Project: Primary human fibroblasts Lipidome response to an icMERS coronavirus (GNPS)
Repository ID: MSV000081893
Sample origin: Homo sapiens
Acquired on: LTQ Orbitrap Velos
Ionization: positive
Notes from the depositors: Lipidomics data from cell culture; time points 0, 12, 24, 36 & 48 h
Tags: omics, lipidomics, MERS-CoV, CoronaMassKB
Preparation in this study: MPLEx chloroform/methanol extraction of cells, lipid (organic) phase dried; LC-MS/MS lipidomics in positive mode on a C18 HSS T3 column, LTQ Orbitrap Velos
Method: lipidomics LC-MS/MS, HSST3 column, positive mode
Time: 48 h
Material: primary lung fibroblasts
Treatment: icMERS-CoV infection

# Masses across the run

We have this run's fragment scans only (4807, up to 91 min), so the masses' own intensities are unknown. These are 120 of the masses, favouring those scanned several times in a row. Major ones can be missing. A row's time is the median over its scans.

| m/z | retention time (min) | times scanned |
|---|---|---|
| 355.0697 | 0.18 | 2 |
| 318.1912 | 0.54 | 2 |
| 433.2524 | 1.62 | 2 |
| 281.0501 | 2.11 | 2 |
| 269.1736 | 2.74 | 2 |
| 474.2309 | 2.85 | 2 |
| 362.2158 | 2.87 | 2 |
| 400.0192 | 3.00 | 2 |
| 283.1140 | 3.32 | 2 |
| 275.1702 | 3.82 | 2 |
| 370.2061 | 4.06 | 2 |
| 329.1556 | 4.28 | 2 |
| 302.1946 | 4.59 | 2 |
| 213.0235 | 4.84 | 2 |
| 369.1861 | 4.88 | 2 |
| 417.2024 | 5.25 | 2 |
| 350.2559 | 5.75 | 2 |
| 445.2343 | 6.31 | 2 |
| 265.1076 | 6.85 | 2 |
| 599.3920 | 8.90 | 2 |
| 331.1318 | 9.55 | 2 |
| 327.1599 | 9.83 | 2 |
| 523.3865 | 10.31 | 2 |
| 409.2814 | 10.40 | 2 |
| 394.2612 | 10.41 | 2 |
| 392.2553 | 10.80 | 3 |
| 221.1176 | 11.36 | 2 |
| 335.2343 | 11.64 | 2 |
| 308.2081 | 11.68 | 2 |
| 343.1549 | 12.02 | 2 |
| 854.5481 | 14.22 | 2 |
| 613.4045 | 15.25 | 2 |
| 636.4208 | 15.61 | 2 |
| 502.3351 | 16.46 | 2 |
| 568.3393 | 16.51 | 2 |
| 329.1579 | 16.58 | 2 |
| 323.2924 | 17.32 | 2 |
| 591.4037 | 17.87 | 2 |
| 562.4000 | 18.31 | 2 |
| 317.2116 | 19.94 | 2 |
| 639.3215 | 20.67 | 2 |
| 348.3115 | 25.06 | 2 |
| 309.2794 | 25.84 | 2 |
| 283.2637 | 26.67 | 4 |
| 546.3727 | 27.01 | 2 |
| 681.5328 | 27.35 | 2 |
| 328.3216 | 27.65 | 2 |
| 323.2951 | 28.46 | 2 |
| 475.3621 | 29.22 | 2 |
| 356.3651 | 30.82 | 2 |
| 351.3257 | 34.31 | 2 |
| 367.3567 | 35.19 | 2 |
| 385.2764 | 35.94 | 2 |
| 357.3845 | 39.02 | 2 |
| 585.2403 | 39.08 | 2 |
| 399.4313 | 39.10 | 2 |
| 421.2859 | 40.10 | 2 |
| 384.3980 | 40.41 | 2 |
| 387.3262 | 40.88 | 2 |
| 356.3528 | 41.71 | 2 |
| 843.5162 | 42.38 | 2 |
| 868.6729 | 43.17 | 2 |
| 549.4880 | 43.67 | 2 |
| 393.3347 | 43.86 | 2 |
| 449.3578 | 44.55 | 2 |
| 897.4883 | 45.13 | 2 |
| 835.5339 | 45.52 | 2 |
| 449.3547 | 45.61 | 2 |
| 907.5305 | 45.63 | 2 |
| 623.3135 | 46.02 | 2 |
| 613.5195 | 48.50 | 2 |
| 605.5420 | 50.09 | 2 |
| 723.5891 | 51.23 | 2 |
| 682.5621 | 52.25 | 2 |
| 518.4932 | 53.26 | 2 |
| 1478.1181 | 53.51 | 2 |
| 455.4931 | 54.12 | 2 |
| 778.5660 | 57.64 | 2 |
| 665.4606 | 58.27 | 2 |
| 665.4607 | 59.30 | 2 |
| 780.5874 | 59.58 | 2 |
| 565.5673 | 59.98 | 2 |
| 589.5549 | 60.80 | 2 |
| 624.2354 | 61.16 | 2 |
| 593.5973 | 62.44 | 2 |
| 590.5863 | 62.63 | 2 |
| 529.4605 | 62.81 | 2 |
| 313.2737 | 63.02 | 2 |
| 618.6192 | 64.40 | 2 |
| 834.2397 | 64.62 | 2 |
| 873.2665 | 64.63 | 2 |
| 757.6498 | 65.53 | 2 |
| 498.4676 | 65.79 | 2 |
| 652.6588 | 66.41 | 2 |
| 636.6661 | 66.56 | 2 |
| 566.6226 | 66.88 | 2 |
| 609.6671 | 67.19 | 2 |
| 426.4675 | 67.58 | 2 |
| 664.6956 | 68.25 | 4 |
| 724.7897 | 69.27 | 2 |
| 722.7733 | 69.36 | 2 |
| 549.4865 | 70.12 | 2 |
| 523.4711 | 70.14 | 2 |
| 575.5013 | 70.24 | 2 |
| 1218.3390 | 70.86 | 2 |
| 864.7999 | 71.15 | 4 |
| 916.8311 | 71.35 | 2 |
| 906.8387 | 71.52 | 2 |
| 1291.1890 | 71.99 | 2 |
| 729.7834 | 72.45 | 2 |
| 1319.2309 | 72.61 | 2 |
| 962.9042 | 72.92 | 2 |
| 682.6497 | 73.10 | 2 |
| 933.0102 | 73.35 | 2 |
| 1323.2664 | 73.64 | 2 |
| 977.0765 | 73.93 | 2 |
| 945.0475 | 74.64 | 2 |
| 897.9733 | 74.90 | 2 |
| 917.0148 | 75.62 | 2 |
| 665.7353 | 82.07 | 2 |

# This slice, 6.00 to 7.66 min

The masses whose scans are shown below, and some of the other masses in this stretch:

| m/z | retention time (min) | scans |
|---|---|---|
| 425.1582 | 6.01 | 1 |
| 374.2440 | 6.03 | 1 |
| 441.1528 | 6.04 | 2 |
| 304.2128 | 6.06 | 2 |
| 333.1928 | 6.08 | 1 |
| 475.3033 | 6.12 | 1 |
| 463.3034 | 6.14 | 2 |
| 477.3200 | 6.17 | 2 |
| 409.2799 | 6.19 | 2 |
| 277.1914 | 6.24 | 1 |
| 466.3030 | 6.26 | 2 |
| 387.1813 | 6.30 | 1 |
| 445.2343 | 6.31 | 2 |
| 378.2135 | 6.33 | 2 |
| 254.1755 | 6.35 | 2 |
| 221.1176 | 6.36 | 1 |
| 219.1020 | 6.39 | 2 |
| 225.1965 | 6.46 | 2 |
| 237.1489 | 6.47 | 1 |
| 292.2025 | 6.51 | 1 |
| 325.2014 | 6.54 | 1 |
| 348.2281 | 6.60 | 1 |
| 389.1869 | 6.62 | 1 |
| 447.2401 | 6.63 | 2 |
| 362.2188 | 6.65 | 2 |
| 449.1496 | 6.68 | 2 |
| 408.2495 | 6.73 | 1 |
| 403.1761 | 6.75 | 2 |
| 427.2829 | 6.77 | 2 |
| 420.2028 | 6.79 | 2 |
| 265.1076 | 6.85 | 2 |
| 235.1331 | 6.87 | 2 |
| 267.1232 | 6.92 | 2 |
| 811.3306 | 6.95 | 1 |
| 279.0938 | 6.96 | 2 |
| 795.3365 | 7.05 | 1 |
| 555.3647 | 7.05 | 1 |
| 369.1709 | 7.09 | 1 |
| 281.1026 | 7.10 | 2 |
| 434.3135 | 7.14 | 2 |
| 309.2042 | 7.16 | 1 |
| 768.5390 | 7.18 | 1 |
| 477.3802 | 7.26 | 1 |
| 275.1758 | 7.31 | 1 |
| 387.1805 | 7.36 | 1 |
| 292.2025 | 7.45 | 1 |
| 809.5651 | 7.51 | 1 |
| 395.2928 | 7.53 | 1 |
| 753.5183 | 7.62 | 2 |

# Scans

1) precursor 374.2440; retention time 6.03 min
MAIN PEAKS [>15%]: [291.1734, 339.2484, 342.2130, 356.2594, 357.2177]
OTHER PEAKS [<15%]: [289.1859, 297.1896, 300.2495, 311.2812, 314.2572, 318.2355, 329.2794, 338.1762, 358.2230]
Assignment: Best ion formula, uncertain: C21H32N3O3+.

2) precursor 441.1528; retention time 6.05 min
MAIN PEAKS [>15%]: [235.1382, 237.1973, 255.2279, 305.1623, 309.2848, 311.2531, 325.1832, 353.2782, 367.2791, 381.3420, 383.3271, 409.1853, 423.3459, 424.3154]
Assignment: Ion formula C22H26NaO8+; adduct and structure open. This scan alone may not settle the call. Some main peaks are unassigned, so the spectrum may be mixed.

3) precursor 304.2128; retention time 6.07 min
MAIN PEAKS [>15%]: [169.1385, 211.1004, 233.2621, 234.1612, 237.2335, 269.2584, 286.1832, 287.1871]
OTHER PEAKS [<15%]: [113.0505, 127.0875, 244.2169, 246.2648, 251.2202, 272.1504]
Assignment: Losses from the precursor: NH3 to 287.1871. Low-mass fragments fit 127.0875 C6H11N2O+. Formula: undetermined. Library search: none.

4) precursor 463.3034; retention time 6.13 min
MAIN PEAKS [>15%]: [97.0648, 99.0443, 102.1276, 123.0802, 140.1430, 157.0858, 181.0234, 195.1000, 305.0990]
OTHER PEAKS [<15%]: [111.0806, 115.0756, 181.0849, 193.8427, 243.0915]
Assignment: Low-mass fragments fit 140.1430 C9H18N+, 102.1276 C6H16N+. Formula: undetermined. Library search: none.

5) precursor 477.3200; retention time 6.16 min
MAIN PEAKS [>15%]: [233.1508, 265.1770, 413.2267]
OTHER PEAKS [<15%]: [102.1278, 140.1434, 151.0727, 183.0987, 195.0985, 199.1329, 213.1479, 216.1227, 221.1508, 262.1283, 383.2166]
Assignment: Low-mass fragments fit 140.1434 C9H18N+, 102.1278 C6H16N+. Formula: undetermined. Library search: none.

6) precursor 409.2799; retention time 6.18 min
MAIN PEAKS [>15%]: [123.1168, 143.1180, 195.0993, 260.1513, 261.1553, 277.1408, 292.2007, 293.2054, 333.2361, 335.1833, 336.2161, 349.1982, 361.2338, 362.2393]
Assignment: Low-mass fragments fit 123.1168 C9H15+. Formula: undetermined. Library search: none.

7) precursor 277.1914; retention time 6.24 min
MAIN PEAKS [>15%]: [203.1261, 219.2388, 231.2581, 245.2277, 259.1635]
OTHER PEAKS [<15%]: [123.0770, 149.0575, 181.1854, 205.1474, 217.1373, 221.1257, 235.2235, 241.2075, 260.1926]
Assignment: Best ion formula, uncertain: C16H25N2O2+. This scan alone may not settle the call. Some main peaks are unassigned, so the spectrum may be mixed.

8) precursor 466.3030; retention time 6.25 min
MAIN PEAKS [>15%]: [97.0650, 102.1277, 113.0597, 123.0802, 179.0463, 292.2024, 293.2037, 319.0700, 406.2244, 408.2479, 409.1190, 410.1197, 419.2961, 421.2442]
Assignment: Losses from the precursor: C2H7N to 421.2442. Low-mass fragments fit 102.1277 C6H16N+. Formula: undetermined. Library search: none.

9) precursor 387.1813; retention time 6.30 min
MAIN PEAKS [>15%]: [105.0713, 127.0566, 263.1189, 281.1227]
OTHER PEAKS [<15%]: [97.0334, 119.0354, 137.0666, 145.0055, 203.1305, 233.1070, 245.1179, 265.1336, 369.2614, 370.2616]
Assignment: Best ion formula, uncertain: C22H27O6+. This scan alone may not settle the call. Some main peaks are unassigned, so the spectrum may be mixed.

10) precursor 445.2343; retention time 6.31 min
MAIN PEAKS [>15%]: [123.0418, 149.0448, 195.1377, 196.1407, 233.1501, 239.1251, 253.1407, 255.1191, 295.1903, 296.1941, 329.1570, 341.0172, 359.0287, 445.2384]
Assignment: Best ion formula, uncertain: C24H33N2O6+. This spectrum alone may not be enough to confirm it.
Assigned peaks: 149.0448 C5H9O5+ | 195.1377 C12H19O2+ | 233.1501 C10H21N2O4+ | 239.1251 C8H19N2O6+ | 253.1407 C9H21N2O6+ | 295.1903 C17H27O4+ | 445.2384 precursor
Possible structures for C24H32N2O6 [M+H]+ (probability): 0.30 JBIR-94, COc1cc(CCC(=O)NCCCCNC(=O)CCc2ccc(O)c(OC)c2)ccc1O | 0.70 other

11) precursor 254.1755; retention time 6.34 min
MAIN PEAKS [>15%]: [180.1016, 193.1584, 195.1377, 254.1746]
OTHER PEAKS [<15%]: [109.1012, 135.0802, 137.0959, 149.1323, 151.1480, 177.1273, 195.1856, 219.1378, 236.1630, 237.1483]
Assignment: Ion formula C14H24NO3+; adduct and structure open.
Assigned peaks: 109.1012 C8H13+ | 135.0802 C9H11O+ | 137.0959 C9H13O+ | 149.1323 C11H17+ | 151.1480 C11H19+ | 177.1273 C12H17O+ loss of C2H7NO2 | 180.1016 C10H14NO2+ loss of C4H10O | 193.1584 C13H21O+ loss of CH3NO2 | 195.1377 C12H19O2+ loss of C2H5NO | 219.1378 C14H19O2+ loss of H2O + NH3 | 236.1630 C14H22NO2+ loss of H2O | 237.1483 C14H21O3+ loss of NH3 | 254.1746 precursor
Possible structures for C14H23NO3 [M+H]+ (probability): 0.07 2-(2,4-ditert-butyl-5-oxofuran-2-yl)acetamide, CC(C)(C)C1=CC(CC(N)=O)(C(C)(C)C)OC1=O | 0.04 CC(C)C1C(=O)NC(=O)CC12CCOC(C)(C)C2 | 0.03 CCCC1C(=O)NC(=O)CC12CCOC(C)(C)C2 | 0.86 other

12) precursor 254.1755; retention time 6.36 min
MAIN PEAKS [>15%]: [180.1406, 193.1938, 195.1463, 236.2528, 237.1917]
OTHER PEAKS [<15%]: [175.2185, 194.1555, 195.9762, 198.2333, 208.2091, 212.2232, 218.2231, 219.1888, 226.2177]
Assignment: Ion formula C14H24NO3+; adduct and structure open. This scan alone may not settle the call. Some main peaks are unassigned, so the spectrum may be mixed.

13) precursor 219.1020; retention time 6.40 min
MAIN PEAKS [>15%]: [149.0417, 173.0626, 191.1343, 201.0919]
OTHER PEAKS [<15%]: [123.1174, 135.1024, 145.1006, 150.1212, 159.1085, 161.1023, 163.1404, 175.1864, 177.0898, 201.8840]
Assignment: Best ion formula, uncertain: C13H15O3+.
Assigned peaks: 177.0898 C11H13O2+ loss of C2H2O | 201.0919 C13H13O2+ loss of H2O

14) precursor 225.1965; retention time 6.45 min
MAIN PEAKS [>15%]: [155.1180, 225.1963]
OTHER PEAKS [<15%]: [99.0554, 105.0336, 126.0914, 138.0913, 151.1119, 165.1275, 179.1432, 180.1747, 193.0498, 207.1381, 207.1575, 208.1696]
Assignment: Likely formula C13H24N2O ([M+H]+, ion C13H25N2O+).
Assigned peaks: 105.0336 C7H5O+ | 126.0914 C7H12NO+ loss of C6H13N | 155.1180 C8H15N2O+ loss of C5H10 | 180.1747 C12H22N+ loss of CH3NO | 208.1696 C13H22NO+ loss of NH3 | 225.1963 precursor

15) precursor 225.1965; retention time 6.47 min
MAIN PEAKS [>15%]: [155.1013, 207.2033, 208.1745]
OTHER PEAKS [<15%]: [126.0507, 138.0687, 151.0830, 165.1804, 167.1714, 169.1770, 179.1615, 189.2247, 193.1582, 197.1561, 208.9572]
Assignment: Ion formula C13H25N2O+; adduct and structure open. This scan alone may not settle the call. Some main peaks are unassigned, so the spectrum may be mixed.

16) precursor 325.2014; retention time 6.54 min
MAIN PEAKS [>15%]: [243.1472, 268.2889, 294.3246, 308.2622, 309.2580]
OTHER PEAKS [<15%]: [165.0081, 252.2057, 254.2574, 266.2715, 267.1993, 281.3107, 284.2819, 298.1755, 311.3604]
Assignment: Best ion formula, uncertain: C18H29O5+. This scan alone may not settle the call. Some main peaks are unassigned, so the spectrum may be mixed.

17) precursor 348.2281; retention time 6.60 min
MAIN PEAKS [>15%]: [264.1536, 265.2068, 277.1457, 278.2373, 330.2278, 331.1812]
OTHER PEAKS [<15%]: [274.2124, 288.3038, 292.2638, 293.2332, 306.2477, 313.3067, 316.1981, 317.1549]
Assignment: Best ion formula, uncertain: C19H30N3O3+. This scan alone may not settle the call.

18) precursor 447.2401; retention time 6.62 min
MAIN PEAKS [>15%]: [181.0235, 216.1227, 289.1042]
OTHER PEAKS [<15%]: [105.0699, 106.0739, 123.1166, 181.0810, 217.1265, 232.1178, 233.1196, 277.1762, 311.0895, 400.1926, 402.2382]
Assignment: Low-mass fragments fit 123.1166 C9H15+, 105.0699 C8H9+. Formula: undetermined. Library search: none.

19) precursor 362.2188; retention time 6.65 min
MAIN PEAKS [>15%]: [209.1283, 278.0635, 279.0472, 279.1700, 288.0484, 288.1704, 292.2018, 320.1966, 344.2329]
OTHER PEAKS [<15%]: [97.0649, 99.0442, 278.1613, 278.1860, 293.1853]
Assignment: Best ion formula, uncertain: C17H32NO7+. This spectrum alone may not be enough to confirm it.

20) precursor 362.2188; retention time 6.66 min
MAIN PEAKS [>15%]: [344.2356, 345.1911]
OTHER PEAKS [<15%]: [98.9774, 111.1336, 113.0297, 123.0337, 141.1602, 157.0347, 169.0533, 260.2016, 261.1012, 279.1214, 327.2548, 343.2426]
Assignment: Best ion formula, uncertain: C18H28N5O3+.

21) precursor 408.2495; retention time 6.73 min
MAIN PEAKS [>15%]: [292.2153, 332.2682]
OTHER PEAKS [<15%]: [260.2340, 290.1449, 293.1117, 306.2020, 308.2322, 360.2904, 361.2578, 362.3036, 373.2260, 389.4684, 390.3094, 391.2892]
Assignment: Formula candidates: C21H34N3O5+, score 0.08. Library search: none.

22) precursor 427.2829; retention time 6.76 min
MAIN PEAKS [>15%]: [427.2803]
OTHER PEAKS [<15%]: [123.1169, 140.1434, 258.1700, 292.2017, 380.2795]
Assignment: Low-mass fragments fit 140.1434 C9H18N+, 123.1169 C9H15+. Formula: undetermined. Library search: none.

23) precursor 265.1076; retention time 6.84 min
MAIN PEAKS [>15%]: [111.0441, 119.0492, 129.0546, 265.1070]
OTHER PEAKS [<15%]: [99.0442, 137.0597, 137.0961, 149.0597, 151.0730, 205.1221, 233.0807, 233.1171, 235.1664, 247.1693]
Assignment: Best ion formula, uncertain: C14H17O5+.
Assigned peaks: 99.0442 C5H7O2+ | 111.0441 C6H7O2+ | 119.0492 C8H7O+ | 129.0546 C6H9O3+ | 137.0597 C8H9O2+ | 137.0961 C9H13O+ | 149.0597 C9H9O2+ | 233.0807 C13H13O4+ loss of CH4O | 265.1070 precursor
Possible structures for C14H16O5 [M+H]+ (probability): 0.23 Cc1ccc(C(=O)OC2COC3C(O)COC23)cc1 | 0.03 Cc1ccccc1C(=O)OC1COC2C(O)COC12 (in silico) | 0.74 other

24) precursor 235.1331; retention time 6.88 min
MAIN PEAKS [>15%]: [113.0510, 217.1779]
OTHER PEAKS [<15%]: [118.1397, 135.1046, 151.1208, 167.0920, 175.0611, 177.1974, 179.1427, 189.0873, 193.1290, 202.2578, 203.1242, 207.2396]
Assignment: Best ion formula, uncertain: C14H19O3+. This scan alone may not settle the call. Some main peaks are unassigned, so the spectrum may be mixed.

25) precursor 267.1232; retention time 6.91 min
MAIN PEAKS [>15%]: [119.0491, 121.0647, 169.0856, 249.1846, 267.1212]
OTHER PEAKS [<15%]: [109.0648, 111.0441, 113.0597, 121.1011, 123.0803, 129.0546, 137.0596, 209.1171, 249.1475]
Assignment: Best ion formula, uncertain: C14H19O5+. Another ion of the same compound would help confirm this.
Assigned peaks: 109.0648 C7H9O+ | 111.0441 C6H7O2+ | 113.0597 C6H9O2+ | 119.0491 C8H7O+ | 121.0647 C8H9O+ | 121.1011 C9H13+ | 123.0803 C8H11O+ | 129.0546 C6H9O3+ | 137.0596 C8H9O2+ | 169.0856 C9H13O3+ loss of C5H6O2 | 209.1171 C12H17O3+ loss of C2H2O2 | 267.1212 precursor

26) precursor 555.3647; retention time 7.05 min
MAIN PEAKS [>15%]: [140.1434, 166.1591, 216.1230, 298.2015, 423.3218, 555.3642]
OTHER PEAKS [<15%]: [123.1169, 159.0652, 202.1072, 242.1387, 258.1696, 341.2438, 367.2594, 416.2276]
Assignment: Likely formula C29H50N2O8 ([M+H]+, ion C29H51N2O8+). This scan alone may not settle the call.
Assigned peaks: 123.1169 C9H15+ | 140.1434 C9H18N+ | 166.1591 C11H20N+ | 216.1230 C10H18NO4+ | 298.2015 C16H28NO4+ | 341.2438 C18H33N2O4+ | 416.2276 C20H34NO8+ | 423.3218 C24H43N2O4+ | 555.3642 precursor

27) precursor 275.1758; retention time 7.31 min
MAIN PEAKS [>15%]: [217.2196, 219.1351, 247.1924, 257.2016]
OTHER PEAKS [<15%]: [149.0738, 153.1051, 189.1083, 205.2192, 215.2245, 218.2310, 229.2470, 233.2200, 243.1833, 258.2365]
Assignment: Best ion formula, uncertain: C16H23N2O2+. Another ion of the same compound would help confirm this. Some main peaks are unassigned, so the spectrum may be mixed.

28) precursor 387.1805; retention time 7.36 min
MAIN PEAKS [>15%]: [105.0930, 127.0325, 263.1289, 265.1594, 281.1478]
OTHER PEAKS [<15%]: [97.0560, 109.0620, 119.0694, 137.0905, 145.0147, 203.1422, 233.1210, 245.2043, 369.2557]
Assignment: Best ion formula, uncertain: C22H27O6+. Another ion of the same compound would help confirm this. Some main peaks are unassigned, so the spectrum may be mixed.

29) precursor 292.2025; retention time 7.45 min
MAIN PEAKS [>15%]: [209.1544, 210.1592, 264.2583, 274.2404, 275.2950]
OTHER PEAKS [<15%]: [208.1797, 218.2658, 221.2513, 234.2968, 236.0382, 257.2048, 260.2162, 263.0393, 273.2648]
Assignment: Best ion formula, uncertain: C16H26N3O2+. This scan alone may not settle the call.

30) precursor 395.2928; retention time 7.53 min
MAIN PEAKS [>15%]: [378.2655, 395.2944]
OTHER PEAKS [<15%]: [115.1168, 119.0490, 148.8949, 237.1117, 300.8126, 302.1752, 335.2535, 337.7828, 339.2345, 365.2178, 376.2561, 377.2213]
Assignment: Best ion formula, uncertain: C23H35N6+. This scan alone may not settle the call.
Assigned peaks: 237.1117 C14H13N4+ | 378.2655 C23H32N5+ loss of NH3 | 395.2944 precursor

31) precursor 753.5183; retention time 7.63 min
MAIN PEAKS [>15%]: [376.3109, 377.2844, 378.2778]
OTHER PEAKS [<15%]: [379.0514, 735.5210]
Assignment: Formula candidates: C42H73O11+, score 0.08. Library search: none.

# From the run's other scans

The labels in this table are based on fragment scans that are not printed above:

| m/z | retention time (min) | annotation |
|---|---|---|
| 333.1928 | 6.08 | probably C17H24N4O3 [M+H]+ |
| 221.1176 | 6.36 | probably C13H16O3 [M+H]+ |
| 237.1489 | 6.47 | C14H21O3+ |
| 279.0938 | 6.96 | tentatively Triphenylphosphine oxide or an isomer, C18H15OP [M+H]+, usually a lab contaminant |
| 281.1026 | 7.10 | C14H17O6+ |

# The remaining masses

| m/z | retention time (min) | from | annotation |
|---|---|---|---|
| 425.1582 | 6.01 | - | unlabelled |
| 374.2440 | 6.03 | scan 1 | tentatively C21H32N3O3+ |
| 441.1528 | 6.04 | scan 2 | probably C22H26NaO8+ (the spectrum may be mixed) |
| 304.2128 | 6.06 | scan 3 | unlabelled |
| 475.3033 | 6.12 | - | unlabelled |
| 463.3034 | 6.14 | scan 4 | unlabelled |
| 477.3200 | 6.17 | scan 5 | unlabelled |
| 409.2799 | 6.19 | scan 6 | unlabelled |
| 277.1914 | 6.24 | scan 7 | tentatively C16H25N2O2+ (the spectrum may be mixed) |
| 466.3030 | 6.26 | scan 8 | unlabelled |
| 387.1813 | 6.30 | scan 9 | tentatively C22H27O6+ (the spectrum may be mixed) |
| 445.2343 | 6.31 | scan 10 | tentatively C24H33N2O6+ |
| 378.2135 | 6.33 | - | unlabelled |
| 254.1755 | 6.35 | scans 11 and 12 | C14H24NO3+ |
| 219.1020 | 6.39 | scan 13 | tentatively C13H15O3+ |
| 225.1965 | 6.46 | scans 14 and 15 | probably C13H24N2O [M+H]+ |
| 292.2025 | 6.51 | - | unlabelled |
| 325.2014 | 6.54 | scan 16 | tentatively C18H29O5+ (the spectrum may be mixed) |
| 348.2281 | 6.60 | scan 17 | tentatively C19H30N3O3+ |
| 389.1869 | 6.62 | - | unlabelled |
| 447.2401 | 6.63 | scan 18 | unlabelled |
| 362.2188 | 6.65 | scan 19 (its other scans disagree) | tentatively C17H32NO7+ |
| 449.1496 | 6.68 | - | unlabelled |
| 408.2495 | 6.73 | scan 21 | unlabelled |
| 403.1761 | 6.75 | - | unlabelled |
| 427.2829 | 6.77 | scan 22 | unlabelled |
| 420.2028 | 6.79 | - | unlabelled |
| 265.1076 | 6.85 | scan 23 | tentatively C14H17O5+ |
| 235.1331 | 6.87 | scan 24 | tentatively C14H19O3+ (the spectrum may be mixed) |
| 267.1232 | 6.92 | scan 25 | tentatively C14H19O5+ |
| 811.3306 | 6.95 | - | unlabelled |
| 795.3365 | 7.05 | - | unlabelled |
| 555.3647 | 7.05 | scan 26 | probably C29H50N2O8 [M+H]+ |
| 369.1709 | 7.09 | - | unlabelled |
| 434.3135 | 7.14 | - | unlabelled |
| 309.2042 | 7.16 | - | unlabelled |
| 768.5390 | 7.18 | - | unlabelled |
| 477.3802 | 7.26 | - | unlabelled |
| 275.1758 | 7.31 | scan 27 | tentatively C16H23N2O2+ (the spectrum may be mixed) |
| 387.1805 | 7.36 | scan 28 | tentatively C22H27O6+ (the spectrum may be mixed) |
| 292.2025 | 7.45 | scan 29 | tentatively C16H26N3O2+ |
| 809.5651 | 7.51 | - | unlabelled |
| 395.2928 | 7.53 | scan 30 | tentatively C23H35N6+ |
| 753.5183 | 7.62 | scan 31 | unlabelled |